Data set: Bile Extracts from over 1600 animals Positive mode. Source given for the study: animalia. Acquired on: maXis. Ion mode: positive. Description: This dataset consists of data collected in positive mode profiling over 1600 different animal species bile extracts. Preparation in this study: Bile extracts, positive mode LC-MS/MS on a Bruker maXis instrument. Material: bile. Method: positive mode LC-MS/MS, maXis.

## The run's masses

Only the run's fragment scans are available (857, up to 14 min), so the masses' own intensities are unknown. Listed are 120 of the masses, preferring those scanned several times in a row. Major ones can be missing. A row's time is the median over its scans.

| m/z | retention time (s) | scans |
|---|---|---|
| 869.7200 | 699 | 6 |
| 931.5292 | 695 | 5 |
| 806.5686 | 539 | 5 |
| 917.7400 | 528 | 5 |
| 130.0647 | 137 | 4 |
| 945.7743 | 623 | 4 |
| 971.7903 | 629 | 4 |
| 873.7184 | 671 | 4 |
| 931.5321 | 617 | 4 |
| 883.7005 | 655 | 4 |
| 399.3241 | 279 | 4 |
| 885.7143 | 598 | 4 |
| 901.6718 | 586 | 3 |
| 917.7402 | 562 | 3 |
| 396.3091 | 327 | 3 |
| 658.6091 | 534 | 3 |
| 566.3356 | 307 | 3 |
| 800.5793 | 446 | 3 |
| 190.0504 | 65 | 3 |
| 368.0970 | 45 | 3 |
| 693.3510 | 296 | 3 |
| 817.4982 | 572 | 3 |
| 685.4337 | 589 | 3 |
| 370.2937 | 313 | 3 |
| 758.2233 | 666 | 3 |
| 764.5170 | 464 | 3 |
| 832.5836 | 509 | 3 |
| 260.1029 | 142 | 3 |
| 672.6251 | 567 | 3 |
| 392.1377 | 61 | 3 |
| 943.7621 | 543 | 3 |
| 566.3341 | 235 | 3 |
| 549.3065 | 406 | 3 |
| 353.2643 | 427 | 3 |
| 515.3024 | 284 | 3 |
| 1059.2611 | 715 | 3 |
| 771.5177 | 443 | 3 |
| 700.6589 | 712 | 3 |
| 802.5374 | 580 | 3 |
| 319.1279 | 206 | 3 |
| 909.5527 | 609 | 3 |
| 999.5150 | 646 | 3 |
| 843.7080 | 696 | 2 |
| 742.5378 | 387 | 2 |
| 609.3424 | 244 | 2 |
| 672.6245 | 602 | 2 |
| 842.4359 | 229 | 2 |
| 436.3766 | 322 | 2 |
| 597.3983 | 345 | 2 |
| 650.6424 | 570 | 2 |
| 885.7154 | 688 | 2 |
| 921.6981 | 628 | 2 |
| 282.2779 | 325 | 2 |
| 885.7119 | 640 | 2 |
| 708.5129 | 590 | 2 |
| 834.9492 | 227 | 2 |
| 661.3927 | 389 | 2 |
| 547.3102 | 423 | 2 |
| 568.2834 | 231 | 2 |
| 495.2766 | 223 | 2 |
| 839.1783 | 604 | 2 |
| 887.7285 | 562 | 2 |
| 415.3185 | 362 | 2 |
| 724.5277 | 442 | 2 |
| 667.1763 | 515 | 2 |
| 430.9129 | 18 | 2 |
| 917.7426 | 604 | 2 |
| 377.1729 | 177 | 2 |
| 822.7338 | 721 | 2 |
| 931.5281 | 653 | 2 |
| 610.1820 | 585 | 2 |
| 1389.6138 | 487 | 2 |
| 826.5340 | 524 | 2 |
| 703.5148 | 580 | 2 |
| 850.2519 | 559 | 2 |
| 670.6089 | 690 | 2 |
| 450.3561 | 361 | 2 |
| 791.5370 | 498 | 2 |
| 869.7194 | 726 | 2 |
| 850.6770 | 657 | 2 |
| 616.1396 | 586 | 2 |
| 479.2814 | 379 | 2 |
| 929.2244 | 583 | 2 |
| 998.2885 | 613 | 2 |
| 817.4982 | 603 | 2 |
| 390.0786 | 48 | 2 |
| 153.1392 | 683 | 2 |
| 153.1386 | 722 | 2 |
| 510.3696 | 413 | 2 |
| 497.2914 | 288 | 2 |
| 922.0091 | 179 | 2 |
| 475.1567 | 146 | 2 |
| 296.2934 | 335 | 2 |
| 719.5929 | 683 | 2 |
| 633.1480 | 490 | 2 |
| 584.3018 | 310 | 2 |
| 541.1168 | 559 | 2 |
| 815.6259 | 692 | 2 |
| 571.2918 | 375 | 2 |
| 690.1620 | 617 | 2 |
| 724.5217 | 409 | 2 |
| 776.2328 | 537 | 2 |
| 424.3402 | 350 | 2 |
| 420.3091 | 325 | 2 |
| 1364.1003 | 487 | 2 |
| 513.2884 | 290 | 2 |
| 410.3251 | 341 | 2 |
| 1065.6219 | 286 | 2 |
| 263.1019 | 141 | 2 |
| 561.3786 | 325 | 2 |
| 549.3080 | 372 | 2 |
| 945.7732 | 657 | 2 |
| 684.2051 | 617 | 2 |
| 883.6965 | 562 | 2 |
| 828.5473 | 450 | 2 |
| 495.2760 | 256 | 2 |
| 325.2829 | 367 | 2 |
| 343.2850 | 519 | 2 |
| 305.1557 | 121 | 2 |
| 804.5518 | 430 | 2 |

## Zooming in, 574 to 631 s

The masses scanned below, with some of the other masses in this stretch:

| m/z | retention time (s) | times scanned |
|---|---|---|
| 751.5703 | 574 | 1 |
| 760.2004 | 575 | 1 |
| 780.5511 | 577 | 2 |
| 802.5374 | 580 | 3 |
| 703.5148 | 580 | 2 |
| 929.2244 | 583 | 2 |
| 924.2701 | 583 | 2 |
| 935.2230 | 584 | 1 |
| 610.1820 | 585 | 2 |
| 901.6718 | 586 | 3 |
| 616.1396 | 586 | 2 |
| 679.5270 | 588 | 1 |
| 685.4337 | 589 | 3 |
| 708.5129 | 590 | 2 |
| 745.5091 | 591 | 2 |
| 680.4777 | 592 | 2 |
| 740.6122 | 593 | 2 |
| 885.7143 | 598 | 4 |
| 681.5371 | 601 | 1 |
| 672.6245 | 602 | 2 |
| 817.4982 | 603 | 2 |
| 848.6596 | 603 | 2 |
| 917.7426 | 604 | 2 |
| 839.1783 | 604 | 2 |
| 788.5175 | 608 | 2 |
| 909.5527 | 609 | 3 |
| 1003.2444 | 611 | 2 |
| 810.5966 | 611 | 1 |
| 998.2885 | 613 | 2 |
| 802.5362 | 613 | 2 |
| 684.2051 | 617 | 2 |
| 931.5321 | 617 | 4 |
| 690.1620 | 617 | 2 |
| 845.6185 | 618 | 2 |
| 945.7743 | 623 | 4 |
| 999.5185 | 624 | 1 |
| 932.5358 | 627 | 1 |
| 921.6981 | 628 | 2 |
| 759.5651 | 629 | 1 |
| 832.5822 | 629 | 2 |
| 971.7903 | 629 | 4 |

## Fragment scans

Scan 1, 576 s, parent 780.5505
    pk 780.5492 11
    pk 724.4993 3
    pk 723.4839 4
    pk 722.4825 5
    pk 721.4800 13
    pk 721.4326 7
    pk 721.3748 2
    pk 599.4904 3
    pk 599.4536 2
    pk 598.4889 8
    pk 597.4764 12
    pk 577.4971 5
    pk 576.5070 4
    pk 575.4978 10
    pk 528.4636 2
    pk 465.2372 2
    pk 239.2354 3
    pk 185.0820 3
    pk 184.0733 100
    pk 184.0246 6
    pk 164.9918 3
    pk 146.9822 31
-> Best ion formula, uncertain: C42H80NNaO8P+. (p = 0.62). Class: Glycerophospholipids.
Peaks:
- 146.9822 C2H5NaO4P+
- 184.0246 C7H6NO5+
- 721.4800 C39H71NaO8P+ (C3H9N lost)
- 780.5492 C42H80NNaO8P+ (precursor)

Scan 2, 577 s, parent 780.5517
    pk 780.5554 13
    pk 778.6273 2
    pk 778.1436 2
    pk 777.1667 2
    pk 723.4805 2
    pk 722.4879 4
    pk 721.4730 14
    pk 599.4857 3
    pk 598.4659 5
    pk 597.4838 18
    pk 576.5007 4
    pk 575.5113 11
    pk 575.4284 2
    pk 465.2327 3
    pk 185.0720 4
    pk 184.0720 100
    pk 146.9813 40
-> Best ion formula, uncertain: C42H80NNaO8P+. (p = 0.62). Class: Glycerophospholipids.
Peaks:
- 146.9813 C2H5NaO4P+
- 721.4730 C39H71NaO8P+ (C3H9N lost)
- 780.5554 C42H80NNaO8P+ (precursor)

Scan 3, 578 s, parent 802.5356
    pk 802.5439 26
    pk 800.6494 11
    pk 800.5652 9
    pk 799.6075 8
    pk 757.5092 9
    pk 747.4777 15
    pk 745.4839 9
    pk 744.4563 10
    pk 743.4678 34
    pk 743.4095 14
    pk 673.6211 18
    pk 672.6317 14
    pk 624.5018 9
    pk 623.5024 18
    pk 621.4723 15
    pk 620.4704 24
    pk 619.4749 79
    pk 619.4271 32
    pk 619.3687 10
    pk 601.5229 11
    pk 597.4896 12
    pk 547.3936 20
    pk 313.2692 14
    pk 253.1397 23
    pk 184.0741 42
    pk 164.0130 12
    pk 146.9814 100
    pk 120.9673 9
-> Best ion formula, uncertain: C46H77NO8P+. (p = 0.76). Class: Glycerophospholipids.
Peaks:
- 120.9673 C2H2O4P+
- 601.5229 C39H69O4+
- 619.3687 C35H56O7P+ (C11H21NO lost)
- 619.4271 C33H64O8P+ (C13H13N lost)
- 619.4749 C41H63O4+ (C5H14NO4P lost)
- 743.4678 C43H68O8P+ (C3H9N lost)
- 744.4563 C42H67NO8P+ (C4H10 lost)
- 745.4839 C43H70O8P+ (C3H7N lost)
- 757.5092 C45H74O7P+ (CH3NO lost)
- 802.5439 C46H77NO8P+ (precursor)

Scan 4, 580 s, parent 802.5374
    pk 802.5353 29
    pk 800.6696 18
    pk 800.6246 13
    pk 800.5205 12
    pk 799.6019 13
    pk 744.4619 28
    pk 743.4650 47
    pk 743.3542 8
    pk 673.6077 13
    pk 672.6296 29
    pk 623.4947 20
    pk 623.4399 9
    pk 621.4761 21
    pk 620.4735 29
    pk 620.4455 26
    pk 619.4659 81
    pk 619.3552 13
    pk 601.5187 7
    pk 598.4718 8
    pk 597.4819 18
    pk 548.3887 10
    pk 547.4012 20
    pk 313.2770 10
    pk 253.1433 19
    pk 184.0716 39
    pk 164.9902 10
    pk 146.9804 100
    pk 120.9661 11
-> Best ion formula, uncertain: C46H77NO8P+. (p = 0.76). Class: Glycerophospholipids.
Peaks:
- 184.0716 C5H15NO4P+
- 253.1433 C14H21O4+
- 601.5187 C39H69O4+
- 620.4735 C37H67NO4P+ (C9H10O4 lost)
- 743.4650 C43H68O8P+ (C3H9N lost)
- 744.4619 C42H67NO8P+ (C4H10 lost)
- 802.5353 C46H77NO8P+ (precursor)

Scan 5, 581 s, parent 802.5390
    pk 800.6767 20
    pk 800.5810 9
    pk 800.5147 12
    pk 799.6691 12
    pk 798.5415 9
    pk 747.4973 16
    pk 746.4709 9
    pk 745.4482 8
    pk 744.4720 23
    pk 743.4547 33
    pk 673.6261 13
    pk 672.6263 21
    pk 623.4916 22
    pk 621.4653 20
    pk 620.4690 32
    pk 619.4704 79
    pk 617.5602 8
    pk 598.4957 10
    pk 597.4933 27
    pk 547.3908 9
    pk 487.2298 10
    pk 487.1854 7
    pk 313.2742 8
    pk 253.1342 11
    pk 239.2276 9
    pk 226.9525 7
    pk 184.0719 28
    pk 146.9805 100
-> Best ion formula, uncertain: C46H77NO8P+. (p = 0.74).
Peaks:
- 184.0719 C5H15NO4P+
- 313.2742 C19H37O3+
- 547.3908 C33H56O4P+
- 617.5602 C44H73O+ (C2H4NO7P lost)
- 746.4709 C42H69NO8P+ (C4H8 lost)
- 747.4973 C43H72O8P+ (C3H5N lost)

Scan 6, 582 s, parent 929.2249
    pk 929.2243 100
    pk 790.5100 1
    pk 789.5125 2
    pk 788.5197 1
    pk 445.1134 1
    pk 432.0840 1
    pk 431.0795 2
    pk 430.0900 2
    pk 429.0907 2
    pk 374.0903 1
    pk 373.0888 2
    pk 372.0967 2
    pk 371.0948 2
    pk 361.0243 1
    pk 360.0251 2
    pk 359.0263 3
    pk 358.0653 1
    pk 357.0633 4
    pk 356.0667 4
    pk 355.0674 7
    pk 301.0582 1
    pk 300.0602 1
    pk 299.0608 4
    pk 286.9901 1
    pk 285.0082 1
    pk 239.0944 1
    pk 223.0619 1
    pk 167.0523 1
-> Likely siloxane background ion. (p = 0.95)

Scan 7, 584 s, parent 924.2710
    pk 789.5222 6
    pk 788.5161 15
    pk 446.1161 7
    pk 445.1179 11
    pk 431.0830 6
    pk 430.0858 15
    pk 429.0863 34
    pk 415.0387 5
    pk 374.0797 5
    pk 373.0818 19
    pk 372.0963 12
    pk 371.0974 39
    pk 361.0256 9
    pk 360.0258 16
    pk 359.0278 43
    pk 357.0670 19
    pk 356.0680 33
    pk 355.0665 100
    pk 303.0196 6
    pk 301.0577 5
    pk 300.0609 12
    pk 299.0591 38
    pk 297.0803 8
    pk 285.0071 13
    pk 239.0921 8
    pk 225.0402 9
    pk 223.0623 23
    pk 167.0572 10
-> Likely siloxane background ion. (p = 0.95)

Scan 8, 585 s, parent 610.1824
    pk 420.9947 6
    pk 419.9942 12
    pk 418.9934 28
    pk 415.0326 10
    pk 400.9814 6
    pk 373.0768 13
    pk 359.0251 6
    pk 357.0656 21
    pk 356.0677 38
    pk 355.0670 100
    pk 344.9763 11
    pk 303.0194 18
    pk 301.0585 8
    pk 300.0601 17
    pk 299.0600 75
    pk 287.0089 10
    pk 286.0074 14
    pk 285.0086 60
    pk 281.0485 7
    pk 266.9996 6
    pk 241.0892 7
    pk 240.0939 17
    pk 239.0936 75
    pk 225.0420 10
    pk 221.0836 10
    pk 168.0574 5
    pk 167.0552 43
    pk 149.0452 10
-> Likely siloxane background ion. (p = 0.95)

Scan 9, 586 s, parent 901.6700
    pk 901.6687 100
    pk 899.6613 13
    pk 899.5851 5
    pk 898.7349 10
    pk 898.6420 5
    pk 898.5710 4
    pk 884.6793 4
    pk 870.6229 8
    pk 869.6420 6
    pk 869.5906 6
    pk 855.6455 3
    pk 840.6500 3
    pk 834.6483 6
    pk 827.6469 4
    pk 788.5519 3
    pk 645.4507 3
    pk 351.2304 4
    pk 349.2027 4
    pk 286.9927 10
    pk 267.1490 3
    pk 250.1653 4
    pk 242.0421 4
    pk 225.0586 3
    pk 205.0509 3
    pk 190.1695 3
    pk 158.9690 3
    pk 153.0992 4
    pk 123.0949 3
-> Mass differences fit CH5N to 870.6229, CH4O to 869.6420. Formula: undetermined. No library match.

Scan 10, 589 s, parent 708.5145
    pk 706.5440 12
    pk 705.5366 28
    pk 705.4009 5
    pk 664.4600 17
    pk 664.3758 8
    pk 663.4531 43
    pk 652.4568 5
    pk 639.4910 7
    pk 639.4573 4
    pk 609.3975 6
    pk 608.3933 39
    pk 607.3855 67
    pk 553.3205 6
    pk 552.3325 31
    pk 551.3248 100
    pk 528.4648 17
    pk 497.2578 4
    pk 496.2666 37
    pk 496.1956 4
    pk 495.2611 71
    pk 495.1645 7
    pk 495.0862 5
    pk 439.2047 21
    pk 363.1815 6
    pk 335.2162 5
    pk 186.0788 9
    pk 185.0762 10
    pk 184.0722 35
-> Mass differences fit C2H7N to 663.4531. Ranked ion formulas (unconfirmed): C37H75NO9P+ 0.34. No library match.

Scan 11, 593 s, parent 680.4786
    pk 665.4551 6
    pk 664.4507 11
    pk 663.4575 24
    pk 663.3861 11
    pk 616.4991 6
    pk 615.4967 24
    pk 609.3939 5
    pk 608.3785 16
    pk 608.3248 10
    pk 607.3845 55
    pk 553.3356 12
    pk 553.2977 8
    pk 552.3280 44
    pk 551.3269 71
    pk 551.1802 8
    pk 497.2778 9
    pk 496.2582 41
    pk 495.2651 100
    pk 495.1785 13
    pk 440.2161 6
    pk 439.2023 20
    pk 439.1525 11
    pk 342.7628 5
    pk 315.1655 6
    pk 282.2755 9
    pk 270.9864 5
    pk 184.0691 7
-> Best ion formula, uncertain: C42H67NO4P+. (p = 0.86). Class: Organic phosphoric acids and derivatives.
Peaks:
- 439.2023 C26H32O4P+
- 495.2651 C30H40O4P+ (C12H27N lost)
- 496.2582 C29H39NO4P+ (C13H28 lost)
- 497.2778 C30H42O4P+ (C12H25N lost)
- 551.3269 C34H48O4P+ (C8H19N lost)
- 552.3280 C33H47NO4P+ (C9H20 lost)
- 607.3845 C38H56O4P+ (C4H11N lost)
- 663.4575 C42H64O4P+ (NH3 lost)
- 664.4507 C41H63NO4P+ (CH4 lost)

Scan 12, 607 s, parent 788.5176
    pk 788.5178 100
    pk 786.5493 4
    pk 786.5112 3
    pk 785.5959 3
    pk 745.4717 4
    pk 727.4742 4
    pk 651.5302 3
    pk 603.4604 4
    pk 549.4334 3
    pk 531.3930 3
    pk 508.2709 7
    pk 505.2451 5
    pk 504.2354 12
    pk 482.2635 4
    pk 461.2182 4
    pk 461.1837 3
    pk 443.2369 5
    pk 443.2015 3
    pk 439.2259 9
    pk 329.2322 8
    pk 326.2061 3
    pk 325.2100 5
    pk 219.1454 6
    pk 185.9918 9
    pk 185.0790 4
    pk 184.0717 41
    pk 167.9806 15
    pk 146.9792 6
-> Best ion formula, uncertain: C43H76NNaO8P+. (p = 0.82). Class: Glycerophospholipids. A better scan would help confirm this.
Peaks:
- 167.9806 C4H4NNaO3P+
- 185.9918 C4H6NNaO4P+
- 651.5302 C41H72NaO4+ (C2H4NO4P lost)
- 745.4717 C41H71NaO8P+ (C2H5N lost)
- 788.5178 C43H76NNaO8P+ (precursor)

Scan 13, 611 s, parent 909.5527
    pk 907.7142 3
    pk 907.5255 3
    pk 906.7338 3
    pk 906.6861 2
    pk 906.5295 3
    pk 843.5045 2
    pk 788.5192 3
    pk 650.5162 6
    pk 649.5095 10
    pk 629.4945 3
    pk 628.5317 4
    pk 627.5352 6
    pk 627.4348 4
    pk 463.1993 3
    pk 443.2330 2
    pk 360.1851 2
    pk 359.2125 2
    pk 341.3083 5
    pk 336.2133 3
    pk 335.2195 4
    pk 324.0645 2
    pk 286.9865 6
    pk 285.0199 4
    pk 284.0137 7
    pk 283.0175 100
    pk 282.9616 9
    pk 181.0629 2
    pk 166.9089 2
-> Ion C47H83NaO13P+, likely [M+Na]+ of C47H83O13P; structure open. (p = 0.77) Class: Glycerophospholipids. A better scan would help confirm this.

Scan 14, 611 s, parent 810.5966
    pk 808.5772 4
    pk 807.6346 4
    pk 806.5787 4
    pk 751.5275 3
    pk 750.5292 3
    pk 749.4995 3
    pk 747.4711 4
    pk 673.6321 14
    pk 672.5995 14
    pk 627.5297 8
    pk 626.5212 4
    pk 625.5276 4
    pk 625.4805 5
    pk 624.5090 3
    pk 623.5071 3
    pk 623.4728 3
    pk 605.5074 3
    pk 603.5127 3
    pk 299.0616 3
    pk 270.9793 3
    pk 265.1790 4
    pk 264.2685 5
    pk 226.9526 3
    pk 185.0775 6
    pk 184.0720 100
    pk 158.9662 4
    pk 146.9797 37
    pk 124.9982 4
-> Likely the lipid PC 38:4 (C46H84NO8P, [M+H]+). A better scan would help confirm this. (p = 0.90).
Peaks:
- 184.0720 C5H15NO4P+
- 264.2685 C18H34N+
- 625.4805 C33H70O8P+ (C13H15N lost)

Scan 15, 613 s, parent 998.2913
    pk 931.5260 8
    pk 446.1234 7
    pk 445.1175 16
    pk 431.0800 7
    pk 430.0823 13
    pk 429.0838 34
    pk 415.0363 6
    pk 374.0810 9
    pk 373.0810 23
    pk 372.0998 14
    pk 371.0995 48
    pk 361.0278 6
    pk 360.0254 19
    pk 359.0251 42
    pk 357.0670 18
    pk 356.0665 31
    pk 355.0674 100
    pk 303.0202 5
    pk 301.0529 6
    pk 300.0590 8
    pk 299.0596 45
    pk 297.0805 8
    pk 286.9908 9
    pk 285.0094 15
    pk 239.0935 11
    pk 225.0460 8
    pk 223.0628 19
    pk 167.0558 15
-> Likely siloxane background ion. (p = 0.95)

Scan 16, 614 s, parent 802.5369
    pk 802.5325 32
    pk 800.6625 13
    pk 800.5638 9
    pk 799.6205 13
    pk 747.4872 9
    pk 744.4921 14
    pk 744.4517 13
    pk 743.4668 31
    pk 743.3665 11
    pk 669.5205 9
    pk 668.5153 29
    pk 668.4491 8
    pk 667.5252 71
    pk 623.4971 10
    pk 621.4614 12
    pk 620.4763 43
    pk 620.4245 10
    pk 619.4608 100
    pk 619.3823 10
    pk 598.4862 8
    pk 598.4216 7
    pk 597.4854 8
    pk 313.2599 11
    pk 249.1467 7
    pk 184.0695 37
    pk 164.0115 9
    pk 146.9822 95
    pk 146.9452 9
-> Likely the lipid PC 38:8 (C46H76NO8P, [M+H]+). (p = 0.74).
Peaks:
- 249.1467 C15H21O3+
- 598.4216 C33H61NO6P+
- 743.4668 C43H68O8P+ (C3H9N lost)
- 744.4517 C42H67NO8P+ (C4H10 lost)
- 744.4921 C43H71NO7P+ (C3H6O lost)
- 747.4872 C43H72O8P+ (C3H5N lost)
- 802.5325 C46H77NO8P+ (precursor)

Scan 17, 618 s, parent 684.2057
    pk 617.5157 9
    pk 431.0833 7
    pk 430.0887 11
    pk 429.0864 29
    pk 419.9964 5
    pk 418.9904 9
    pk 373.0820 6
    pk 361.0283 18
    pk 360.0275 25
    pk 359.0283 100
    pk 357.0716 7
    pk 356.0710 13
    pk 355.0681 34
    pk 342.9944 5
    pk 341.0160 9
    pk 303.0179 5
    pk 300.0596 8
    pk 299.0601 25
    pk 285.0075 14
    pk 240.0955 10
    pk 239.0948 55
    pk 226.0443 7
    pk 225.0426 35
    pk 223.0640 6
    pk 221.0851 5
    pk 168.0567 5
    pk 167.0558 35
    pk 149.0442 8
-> Likely siloxane background ion. (p = 0.95)

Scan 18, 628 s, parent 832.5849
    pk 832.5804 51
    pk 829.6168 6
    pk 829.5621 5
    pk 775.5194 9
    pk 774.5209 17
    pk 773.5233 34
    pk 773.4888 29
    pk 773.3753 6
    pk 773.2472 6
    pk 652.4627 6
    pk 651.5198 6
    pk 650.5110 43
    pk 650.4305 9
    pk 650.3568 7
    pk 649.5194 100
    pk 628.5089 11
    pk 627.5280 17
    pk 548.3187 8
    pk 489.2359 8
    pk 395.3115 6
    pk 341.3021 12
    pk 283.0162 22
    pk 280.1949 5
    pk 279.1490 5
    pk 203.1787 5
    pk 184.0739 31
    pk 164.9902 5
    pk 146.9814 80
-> Likely the lipid PC 38:4 (C46H84NO8P, [M+Na]+). This ion alone may not settle the call. (p = 0.82).
Peaks:
- 146.9814 C2H5NaO4P+
- 203.1787 C15H23+
- 341.3021 C21H41O3+
- 489.2359 C25H39NaO6P+
- 775.5194 C43H77NaO8P+ (C3H7N lost)
- 832.5804 C46H84NNaO8P+ (precursor)

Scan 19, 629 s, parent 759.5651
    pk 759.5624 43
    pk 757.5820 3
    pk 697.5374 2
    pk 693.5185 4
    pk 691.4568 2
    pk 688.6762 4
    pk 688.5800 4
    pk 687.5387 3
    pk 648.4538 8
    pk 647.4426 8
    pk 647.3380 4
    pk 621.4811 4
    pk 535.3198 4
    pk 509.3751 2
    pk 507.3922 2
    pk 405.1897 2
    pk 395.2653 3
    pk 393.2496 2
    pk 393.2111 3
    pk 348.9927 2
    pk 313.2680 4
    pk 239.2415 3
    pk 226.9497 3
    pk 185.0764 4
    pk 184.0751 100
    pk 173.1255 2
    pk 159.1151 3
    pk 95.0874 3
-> Best ion formula, uncertain: C41H80N2O8P+.
Peaks:
- 184.0751 C12H10NO+
- 647.4426 C33H64N2O8P+ (C8H16 lost)
- 648.4538 C34H67NO8P+ (C7H13N lost)
- 759.5624 C41H80N2O8P+ (precursor)

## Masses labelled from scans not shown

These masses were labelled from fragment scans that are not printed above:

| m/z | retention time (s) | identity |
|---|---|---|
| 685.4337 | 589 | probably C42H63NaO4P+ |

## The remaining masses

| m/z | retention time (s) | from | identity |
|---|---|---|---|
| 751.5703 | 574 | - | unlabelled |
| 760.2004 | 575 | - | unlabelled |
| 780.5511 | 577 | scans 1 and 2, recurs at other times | tentatively C42H80NNaO8P+ (perhaps background, or a peak's tail) |
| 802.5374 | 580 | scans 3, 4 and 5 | tentatively C46H77NO8P+ |
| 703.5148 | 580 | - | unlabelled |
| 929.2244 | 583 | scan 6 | probably a siloxane background ion |
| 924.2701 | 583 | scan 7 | probably a siloxane background ion |
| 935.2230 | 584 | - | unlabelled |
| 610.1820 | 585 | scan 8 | probably a siloxane background ion |
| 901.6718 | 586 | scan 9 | unlabelled |
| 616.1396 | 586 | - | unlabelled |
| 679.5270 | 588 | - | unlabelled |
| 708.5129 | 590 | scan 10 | unlabelled |
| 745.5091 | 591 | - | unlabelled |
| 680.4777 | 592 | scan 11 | tentatively C42H67NO4P+ |
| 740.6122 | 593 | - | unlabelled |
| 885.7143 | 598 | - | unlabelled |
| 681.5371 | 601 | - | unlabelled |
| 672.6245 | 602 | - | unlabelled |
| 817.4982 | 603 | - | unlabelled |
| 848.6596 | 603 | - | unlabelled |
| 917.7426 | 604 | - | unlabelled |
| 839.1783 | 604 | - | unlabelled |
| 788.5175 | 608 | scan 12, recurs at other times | tentatively C43H76NNaO8P+ (perhaps background, or a peak's tail) |
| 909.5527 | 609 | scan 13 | probably C47H83O13P [M+Na]+ |
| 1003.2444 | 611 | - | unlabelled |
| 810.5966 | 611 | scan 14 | likely PC 38:4, C46H84NO8P [M+H]+ |
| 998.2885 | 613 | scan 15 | probably a siloxane background ion |
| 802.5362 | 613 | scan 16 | likely PC 38:8, C46H76NO8P [M+H]+ |
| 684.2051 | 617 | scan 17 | probably a siloxane background ion |
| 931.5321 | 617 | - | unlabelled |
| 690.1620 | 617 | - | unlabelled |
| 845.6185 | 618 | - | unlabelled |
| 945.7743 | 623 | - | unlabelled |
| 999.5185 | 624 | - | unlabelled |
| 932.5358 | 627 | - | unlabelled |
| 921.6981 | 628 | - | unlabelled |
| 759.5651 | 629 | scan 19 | tentatively C41H80N2O8P+ |
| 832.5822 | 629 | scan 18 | likely PC 38:4, C46H84NO8P [M+Na]+ |
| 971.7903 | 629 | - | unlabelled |